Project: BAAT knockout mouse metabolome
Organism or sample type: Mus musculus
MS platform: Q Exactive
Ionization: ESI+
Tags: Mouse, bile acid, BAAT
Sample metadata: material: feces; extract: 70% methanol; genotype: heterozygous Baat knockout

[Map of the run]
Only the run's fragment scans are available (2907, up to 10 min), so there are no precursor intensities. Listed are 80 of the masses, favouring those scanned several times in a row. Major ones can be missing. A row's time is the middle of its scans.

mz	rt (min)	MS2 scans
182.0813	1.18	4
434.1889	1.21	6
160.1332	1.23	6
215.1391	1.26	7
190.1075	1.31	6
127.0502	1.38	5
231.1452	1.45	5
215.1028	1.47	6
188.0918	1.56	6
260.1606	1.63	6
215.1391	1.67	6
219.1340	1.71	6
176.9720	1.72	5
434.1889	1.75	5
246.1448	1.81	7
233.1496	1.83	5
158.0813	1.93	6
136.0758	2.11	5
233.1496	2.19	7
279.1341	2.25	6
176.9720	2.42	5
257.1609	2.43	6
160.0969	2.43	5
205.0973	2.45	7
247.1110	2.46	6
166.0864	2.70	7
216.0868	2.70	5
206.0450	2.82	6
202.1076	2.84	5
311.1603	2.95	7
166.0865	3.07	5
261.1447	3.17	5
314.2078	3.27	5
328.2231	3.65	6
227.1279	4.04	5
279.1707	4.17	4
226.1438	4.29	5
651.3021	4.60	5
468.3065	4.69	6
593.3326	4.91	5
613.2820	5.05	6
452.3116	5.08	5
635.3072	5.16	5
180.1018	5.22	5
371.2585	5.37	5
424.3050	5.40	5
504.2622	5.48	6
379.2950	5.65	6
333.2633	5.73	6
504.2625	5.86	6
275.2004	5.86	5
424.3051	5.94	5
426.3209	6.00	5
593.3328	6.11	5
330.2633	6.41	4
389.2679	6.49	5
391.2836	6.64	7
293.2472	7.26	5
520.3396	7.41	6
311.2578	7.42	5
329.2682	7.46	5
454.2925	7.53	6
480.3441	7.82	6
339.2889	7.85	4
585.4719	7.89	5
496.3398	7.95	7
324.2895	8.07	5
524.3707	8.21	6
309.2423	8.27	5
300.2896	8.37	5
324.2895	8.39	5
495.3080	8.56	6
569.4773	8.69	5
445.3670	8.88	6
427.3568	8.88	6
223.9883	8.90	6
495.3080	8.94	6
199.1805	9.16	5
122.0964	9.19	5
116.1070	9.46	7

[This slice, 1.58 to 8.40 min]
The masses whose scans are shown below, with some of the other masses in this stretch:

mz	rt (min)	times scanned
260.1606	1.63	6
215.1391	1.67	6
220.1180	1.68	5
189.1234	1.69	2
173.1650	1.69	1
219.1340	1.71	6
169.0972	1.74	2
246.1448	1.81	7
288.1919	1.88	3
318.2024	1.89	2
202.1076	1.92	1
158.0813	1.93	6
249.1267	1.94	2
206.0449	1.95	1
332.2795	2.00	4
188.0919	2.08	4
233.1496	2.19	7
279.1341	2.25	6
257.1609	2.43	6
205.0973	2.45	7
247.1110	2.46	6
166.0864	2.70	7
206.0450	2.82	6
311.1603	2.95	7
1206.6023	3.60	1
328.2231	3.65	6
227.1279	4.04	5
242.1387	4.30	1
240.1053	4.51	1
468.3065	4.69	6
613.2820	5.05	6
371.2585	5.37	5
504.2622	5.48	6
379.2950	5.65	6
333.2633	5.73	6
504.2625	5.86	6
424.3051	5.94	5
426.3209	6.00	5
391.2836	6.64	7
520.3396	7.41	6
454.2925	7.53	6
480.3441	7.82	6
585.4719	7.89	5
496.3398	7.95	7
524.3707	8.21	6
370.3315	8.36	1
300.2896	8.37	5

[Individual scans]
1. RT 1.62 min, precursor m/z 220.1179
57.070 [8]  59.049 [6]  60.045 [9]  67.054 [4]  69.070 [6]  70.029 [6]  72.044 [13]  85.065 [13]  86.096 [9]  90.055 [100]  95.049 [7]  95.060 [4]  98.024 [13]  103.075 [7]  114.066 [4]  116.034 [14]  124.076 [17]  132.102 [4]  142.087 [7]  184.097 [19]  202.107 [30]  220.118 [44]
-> [M+H]+, C9H17NO5, CC(C)(CO)C(O)C(=O)NCCC(=O)O, pantothenic acid [level 2] Stereochemistry is not determined.
Peak formulas, by exact mass:
  220.118 C9H18NO5+ (precursor)
  202.107 C9H16NO4+ (loss of H2O)
  184.097 C9H14NO3+ (loss of 2 H2O)
  142.087 C7H12NO2+ (loss of C2H6O3)
  124.076 C7H10NO+
  116.034 C4H6NO3+
  103.075 C5H11O2+
  98.024 C4H4NO2+
  95.049 C6H7O+
  90.055 C3H8NO2+
  86.096 C5H12N+
  85.065 C5H9O+
  72.044 C3H6NO+
  70.029 C3H4NO+
  69.070 C5H9+
  67.054 C5H7+
  59.049 C3H7O+
  57.070 C4H9+

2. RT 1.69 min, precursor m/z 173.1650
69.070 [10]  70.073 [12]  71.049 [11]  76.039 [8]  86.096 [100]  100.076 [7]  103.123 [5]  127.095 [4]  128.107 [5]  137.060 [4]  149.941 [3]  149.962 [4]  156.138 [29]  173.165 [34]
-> C9H21N2O+; most likely C9H20N2O as [M+H]+. No structure assigned. Confidence 0.95. Class: Carboximidic acids and derivatives.
Peak formulas, by exact mass:
  173.165 C9H21N2O+ (precursor)
  156.138 C9H18NO+ (loss of NH3)
  128.107 C7H14NO+ (loss of C2H7N)
  103.123 C5H15N2+ (loss of C4H6O)
  100.076 C5H10NO+ (loss of C4H11N)
  86.096 C5H12N+ (loss of C4H9NO)
  71.049 C4H7O+
  69.070 C5H9+
Possible structures for C9H20N2O [M+H]+ (probability):
  N-(5-aminopentyl)butanamide, CCCC(=O)NCCCCCN (in silico) (11%)
  N-(5-aminopentyl)-2-methylpropanamide, CC(C)C(=O)NCCCCCN (5%)
  none of these (84%)

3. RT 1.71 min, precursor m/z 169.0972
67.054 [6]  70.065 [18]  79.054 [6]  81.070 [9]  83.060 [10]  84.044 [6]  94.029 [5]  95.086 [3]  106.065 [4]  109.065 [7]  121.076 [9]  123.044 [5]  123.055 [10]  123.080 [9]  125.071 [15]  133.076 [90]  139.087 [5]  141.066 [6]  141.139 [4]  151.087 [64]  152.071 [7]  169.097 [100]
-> The ion is C8H13N2O2+. Confidence 1.00.
Peak formulas, by exact mass:
  169.097 C8H13N2O2+ (precursor)
  152.071 C8H10NO2+ (loss of NH3)
  151.087 C8H11N2O+ (loss of H2O)
  141.066 C6H9N2O2+ (loss of C2H4)
  139.087 C7H11N2O+ (loss of CH2O)
  133.076 C8H9N2+ (loss of 2 H2O)
  125.071 C6H9N2O+ (loss of C2H4O)
  123.055 C6H7N2O+ (loss of C2H6O)
  123.044 C7H7O2+ (loss of CH6N2)
  121.076 C7H9N2+ (loss of CH4O2)
  109.065 C7H9O+ (loss of CH4N2O)
  106.065 C7H8N+ (loss of CH5NO2)
  94.029 C5H4NO+ (loss of C3H9NO)
  84.044 C4H6NO+ (loss of C4H7NO)
  83.060 C4H7N2+ (loss of C4H6O2)
  81.070 C6H9+ (loss of C2H4N2O2)
  79.054 C6H7+ (loss of C2H6N2O2)
  70.065 C4H8N+ (loss of C4H5NO2)
  67.054 C5H7+

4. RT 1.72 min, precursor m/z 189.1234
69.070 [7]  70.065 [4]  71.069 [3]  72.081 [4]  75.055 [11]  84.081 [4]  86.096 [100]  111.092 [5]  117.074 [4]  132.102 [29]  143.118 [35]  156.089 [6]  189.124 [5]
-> C8H17N2O3+; most likely C8H16N2O3 as [M+H]+. No structure assigned. Confidence 0.96. Class: Carboxylic acids and derivatives.
Peak formulas, by exact mass:
  189.124 C8H17N2O3+ (precursor)
  143.118 C7H15N2O+ (loss of CH2O2)
  132.102 C6H14NO2+ (loss of C2H3NO)
  111.092 C6H11N2+ (loss of C2H6O3)
  86.096 C5H12N+
  75.055 C2H7N2O+
  69.070 C5H9+
Possible structures for C8H16N2O3 [M+H]+ (probability):
  Gly-Ile, CCC(C)C(NC(=O)CN)C(=O)O (15%)
  Gly-Leu, CC(C)CC(NC(=O)CN)C(=O)O (12%)
  none of these (73%)

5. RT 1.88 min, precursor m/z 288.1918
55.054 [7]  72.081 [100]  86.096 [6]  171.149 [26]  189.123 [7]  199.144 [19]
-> C13H26N3O4+; most likely C13H25N3O4 as [M+H]+. No structure assigned. Confidence 1.00. Class: Polypeptides.
Peak formulas, by exact mass:
  199.144 C10H19N2O2+ (loss of C3H7NO2)
  189.123 C8H17N2O3+ (loss of C5H9NO)
  171.149 C9H19N2O+
  86.096 C5H12N+
  72.081 C4H10N+
  55.054 C4H7+
Possible structures for C13H25N3O4 [M+H]+ (probability):
  Val-Val-Ala, CC(NC(=O)C(NC(=O)C(N)C(C)C)C(C)C)C(=O)O (27%)
  Val-Ala-Val, CC(NC(=O)C(N)C(C)C)C(=O)NC(C(=O)O)C(C)C (7%)
  none of these (66%)

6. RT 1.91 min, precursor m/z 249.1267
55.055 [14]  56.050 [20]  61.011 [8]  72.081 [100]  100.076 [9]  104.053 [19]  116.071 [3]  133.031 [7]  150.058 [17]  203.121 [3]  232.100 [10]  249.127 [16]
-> C10H20N2O3S, [M+H]+: CSCCC(NC(=O)C(N)C(C)C)C(=O)O or an isomer (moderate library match).
Peak formulas, by exact mass:
  249.127 C10H21N2O3S+ (precursor)
  203.121 C9H19N2OS+ (loss of CH2O2)
  150.058 C5H12NO2S+ (loss of C5H9NO)
  133.031 C5H9O2S+
  104.053 C4H10NS+
  72.081 C4H10N+
  56.050 C3H6N+
  55.055 C4H7+

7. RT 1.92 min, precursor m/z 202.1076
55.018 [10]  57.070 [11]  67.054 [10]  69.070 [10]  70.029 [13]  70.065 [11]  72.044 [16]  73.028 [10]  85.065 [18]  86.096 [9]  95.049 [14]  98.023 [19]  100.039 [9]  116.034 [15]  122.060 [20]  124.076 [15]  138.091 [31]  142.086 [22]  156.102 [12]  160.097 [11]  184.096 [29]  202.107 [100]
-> The ion is C9H16NO4+. Confidence 1.00.
Peak formulas, by exact mass:
  202.107 C9H16NO4+ (precursor)
  184.096 C9H14NO3+ (loss of H2O)
  160.097 C7H14NO3+ (loss of C2H2O)
  156.102 C8H14NO2+ (loss of CH2O2)
  142.086 C7H12NO2+ (loss of C2H4O2)
  138.091 C8H12NO+ (loss of CH2O2 + H2O)
  124.076 C7H10NO+ (loss of C2H6O3)
  122.060 C7H8NO+
  116.034 C4H6NO3+ (loss of C5H10O)
  100.039 C4H6NO2+
  98.023 C4H4NO2+
  95.049 C6H7O+
  86.096 C5H12N+
  85.065 C5H9O+
  73.028 C3H5O2+
  72.044 C3H6NO+
  70.065 C4H8N+
  70.029 C3H4NO+
  69.070 C5H9+
  67.054 C5H7+
  57.070 C4H9+
  55.018 C3H3O+

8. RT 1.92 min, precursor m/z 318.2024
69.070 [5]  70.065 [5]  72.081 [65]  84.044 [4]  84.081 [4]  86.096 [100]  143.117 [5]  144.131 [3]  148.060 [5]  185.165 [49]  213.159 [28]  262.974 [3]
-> C14H28N3O5+; most likely C14H27N3O5 as [M+H]+. No structure assigned. Confidence 1.00. Class: Polypeptides.
Peak formulas, by exact mass:
  213.159 C11H21N2O2+
  185.165 C10H21N2O+
  148.060 C5H10NO4+
  143.117 C7H15N2O+
  86.096 C5H12N+
  84.081 C5H10N+
  72.081 C4H10N+
  70.065 C4H8N+
  69.070 C5H9+
Possible structures for C14H27N3O5 [M+H]+ (probability):
  Val-Ile-Ser, CCC(C)C(NC(=O)C(N)C(C)C)C(=O)NC(CO)C(=O)O (13%)
  Val-Leu-Ser, CC(C)CC(NC(=O)C(N)C(C)C)C(=O)NC(CO)C(=O)O (6%)
  Ile-Val-Ser, CCC(C)C(N)C(=O)NC(C(=O)NC(CO)C(=O)O)C(C)C (6%)
  Leu-Val-Ser, CC(C)CC(N)C(=O)NC(C(=O)NC(CO)C(=O)O)C(C)C (3%)
  none of these (72%)

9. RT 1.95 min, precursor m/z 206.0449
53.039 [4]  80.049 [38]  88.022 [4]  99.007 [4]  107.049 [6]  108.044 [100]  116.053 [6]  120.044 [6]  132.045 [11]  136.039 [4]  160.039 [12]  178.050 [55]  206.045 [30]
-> The ion is C10H8NO4+. Confidence 0.99.
Peak formulas, by exact mass:
  206.045 C10H8NO4+ (precursor)
  178.050 C9H8NO3+ (loss of CO)
  160.039 C9H6NO2+ (loss of CH2O2)
  132.045 C8H6NO+ (loss of C2H2O3)
  120.044 C7H6NO+ (loss of C3H2O3)
  108.044 C6H6NO+ (loss of C4H2O3)
  107.049 C7H7O+ (loss of C3HNO3)

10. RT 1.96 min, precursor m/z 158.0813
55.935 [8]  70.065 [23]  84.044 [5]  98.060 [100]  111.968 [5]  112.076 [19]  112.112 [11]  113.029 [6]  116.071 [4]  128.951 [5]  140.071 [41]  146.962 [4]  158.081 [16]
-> C7H12NO3+; most likely C7H11NO3 as [M+H]+. No structure assigned. Confidence 0.75.
Peak formulas, by exact mass:
  158.081 C7H12NO3+ (precursor)
  140.071 C7H10NO2+ (loss of H2O)
  112.076 C6H10NO+ (loss of CH2O2)
  98.060 C5H8NO+ (loss of C2H4O2)
  84.044 C4H6NO+ (loss of C3H6O2)
  70.065 C4H8N+ (loss of C3H4O3)

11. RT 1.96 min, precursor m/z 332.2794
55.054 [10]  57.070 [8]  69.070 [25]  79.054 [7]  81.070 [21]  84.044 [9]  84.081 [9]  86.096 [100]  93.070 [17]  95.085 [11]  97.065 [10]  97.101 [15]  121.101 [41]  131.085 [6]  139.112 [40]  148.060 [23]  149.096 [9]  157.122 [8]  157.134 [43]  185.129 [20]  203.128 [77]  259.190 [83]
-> The ion is C18H38NO4+. Confidence 1.00. Class: Fatty Acyls.
Peak formulas, by exact mass:
  259.190 C14H27O4+ (loss of C4H11N)
  203.128 C10H19O4+
  157.122 C9H17O2+
  149.096 C10H13O+
  139.112 C9H15O+
  131.085 C10H11+
  121.101 C9H13+
  97.101 C7H13+
  97.065 C6H9O+
  95.085 C7H11+
  93.070 C7H9+
  81.070 C6H9+
  79.054 C6H7+
  69.070 C5H9+
  57.070 C4H9+
  55.054 C4H7+

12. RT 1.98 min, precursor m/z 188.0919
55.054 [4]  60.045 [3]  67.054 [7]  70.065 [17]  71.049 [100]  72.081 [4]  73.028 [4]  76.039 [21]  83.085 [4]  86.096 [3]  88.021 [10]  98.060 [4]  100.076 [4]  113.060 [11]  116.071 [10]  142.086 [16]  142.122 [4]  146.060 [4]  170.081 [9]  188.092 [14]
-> The ion is C8H14NO4+. Confidence 1.00. Class: Carboxylic acids and derivatives.
Peak formulas, by exact mass:
  188.092 C8H14NO4+ (precursor)
  170.081 C8H12NO3+ (loss of H2O)
  142.086 C7H12NO2+ (loss of CH2O2)
  116.071 C5H10NO2+ (loss of C3H4O2)
  113.060 C6H9O2+ (loss of C2H5NO2)
  100.076 C5H10NO+ (loss of C3H4O3)
  98.060 C5H8NO+ (loss of C3H6O3)
  76.039 C2H6NO2+
  71.049 C4H7O+
  70.065 C4H8N+
  67.054 C5H7+
  55.054 C4H7+

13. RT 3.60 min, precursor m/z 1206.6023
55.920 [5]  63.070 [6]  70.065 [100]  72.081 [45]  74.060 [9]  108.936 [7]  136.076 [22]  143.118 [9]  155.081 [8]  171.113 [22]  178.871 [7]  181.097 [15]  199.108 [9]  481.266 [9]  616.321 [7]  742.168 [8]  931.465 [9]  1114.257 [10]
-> By mass alone: 171.113 C8H15N2O2+, 155.081 C7H11N2O2+, 143.118 C7H15N2O+, 136.076 C8H10NO+, 74.060 C3H8NO+, 72.081 C4H10N+, 70.065 C4H8N+. Formula: undetermined. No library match.

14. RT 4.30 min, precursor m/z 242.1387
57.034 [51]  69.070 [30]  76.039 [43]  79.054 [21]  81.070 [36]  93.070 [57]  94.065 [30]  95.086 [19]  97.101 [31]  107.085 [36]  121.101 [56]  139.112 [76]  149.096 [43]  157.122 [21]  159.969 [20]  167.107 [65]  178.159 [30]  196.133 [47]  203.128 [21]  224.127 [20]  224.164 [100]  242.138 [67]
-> The ion is C12H20NO4+. Confidence 0.99. Class: Carboxylic acids and derivatives.
Peak formulas, by exact mass:
  242.138 C12H20NO4+ (precursor)
  224.127 C12H18NO3+ (loss of H2O)
  203.128 C10H19O4+ (loss of C2HN)
  196.133 C11H18NO2+ (loss of CH2O2)
  167.107 C10H15O2+ (loss of C2H5NO2)
  157.122 C9H17O2+ (loss of C3H3NO2)
  149.096 C10H13O+ (loss of C2H7NO3)
  139.112 C9H15O+
  121.101 C9H13+
  107.085 C8H11+
  97.101 C7H13+
  95.086 C7H11+
  94.065 C6H8N+
  93.070 C7H9+
  81.070 C6H9+
  79.054 C6H7+
  76.039 C2H6NO2+
  69.070 C5H9+
  57.034 C3H5O+

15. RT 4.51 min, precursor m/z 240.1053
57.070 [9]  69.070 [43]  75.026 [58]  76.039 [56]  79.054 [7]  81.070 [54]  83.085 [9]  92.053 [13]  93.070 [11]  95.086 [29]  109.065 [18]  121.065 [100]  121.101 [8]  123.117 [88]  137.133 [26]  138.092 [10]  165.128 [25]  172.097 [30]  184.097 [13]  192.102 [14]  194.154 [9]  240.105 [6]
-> C12H18NO2S+; most likely C12H17NO2S as [M+H]+. No structure assigned. Confidence 0.90. Class: Phenols.
Peak formulas, by exact mass:
  240.105 C12H18NO2S+ (precursor)
  192.102 C11H14NO2+ (loss of CH4S)
  165.128 C11H17O+ (loss of CHNOS)
  138.092 C8H12NO+
  137.133 C10H17+
  123.117 C9H15+
  121.101 C9H13+
  121.065 C8H9O+
  109.065 C7H9O+
  95.086 C7H11+
  93.070 C7H9+
  92.053 C3H10NS+
  83.085 C6H11+
  81.070 C6H9+
  79.054 C6H7+
  76.039 C2H6NO2+
  75.026 C3H7S+
  69.070 C5H9+
  57.070 C4H9+

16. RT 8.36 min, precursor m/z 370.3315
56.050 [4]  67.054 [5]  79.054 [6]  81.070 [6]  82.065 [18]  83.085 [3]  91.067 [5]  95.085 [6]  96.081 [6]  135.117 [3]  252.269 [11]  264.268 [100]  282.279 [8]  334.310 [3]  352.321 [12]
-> A weak lead: Cer 22:1;O2, C22H43NO3, [M+H]+. Confidence 0.64.
Peak formulas, by exact mass:
  352.321 C22H42NO2+ (loss of H2O)
  282.279 C18H36NO+ (loss of C4H8O2)
  264.268 C18H34N+
  252.269 C17H34N+
  96.081 C6H10N+
  95.085 C7H11+
  82.065 C5H8N+
  81.070 C6H9+
  79.054 C6H7+
  67.054 C5H7+

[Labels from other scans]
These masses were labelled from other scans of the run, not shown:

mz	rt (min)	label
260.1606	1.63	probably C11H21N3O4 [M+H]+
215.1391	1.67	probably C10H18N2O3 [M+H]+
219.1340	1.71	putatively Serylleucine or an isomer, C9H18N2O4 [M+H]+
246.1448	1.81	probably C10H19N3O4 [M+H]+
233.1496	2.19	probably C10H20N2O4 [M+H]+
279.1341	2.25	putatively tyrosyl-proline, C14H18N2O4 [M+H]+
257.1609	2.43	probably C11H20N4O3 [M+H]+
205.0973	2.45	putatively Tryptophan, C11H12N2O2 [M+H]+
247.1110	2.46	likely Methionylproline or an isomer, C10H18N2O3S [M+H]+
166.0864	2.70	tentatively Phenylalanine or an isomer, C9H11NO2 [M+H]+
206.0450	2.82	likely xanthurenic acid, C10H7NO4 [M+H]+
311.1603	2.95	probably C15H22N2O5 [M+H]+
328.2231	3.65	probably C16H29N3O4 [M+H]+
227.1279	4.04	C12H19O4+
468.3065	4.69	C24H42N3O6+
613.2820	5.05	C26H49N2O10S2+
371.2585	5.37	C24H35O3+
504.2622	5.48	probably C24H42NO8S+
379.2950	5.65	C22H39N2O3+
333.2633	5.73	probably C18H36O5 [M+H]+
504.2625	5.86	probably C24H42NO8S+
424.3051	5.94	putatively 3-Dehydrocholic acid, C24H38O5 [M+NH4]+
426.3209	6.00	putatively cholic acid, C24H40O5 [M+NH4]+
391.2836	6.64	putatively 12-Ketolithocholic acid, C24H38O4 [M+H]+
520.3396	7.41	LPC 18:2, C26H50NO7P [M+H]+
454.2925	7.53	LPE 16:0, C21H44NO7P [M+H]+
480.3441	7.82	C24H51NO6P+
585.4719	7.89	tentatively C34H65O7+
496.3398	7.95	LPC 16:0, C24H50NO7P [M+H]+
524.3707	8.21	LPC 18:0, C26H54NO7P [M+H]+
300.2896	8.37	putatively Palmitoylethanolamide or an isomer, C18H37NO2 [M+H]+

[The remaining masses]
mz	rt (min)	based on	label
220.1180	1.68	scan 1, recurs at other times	putatively pantothenic acid, C9H17NO5 [M+H]+ (perhaps background, or a peak's tail)
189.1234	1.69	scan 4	probably C8H16N2O3 [M+H]+
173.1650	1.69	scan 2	probably C9H20N2O [M+H]+
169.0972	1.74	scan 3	C8H13N2O2+
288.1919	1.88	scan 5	probably C13H25N3O4 [M+H]+
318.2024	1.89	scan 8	probably C14H27N3O5 [M+H]+
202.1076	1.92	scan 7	C9H16NO4+
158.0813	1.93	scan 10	probably C7H11NO3 [M+H]+
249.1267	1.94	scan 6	tentatively CSCCC(NC(=O)C(N)C(C)C)C(=O)O or an isomer, C10H20N2O3S [M+H]+
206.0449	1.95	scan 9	C10H8NO4+
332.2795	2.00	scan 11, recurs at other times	C18H38NO4+ (perhaps background, or a peak's tail)
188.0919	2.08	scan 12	C8H14NO4+
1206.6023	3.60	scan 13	unlabelled
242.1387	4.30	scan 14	C12H20NO4+
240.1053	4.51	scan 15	probably C12H17NO2S [M+H]+
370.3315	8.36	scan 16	tentatively Cer 22:1;O2, C22H43NO3 [M+H]+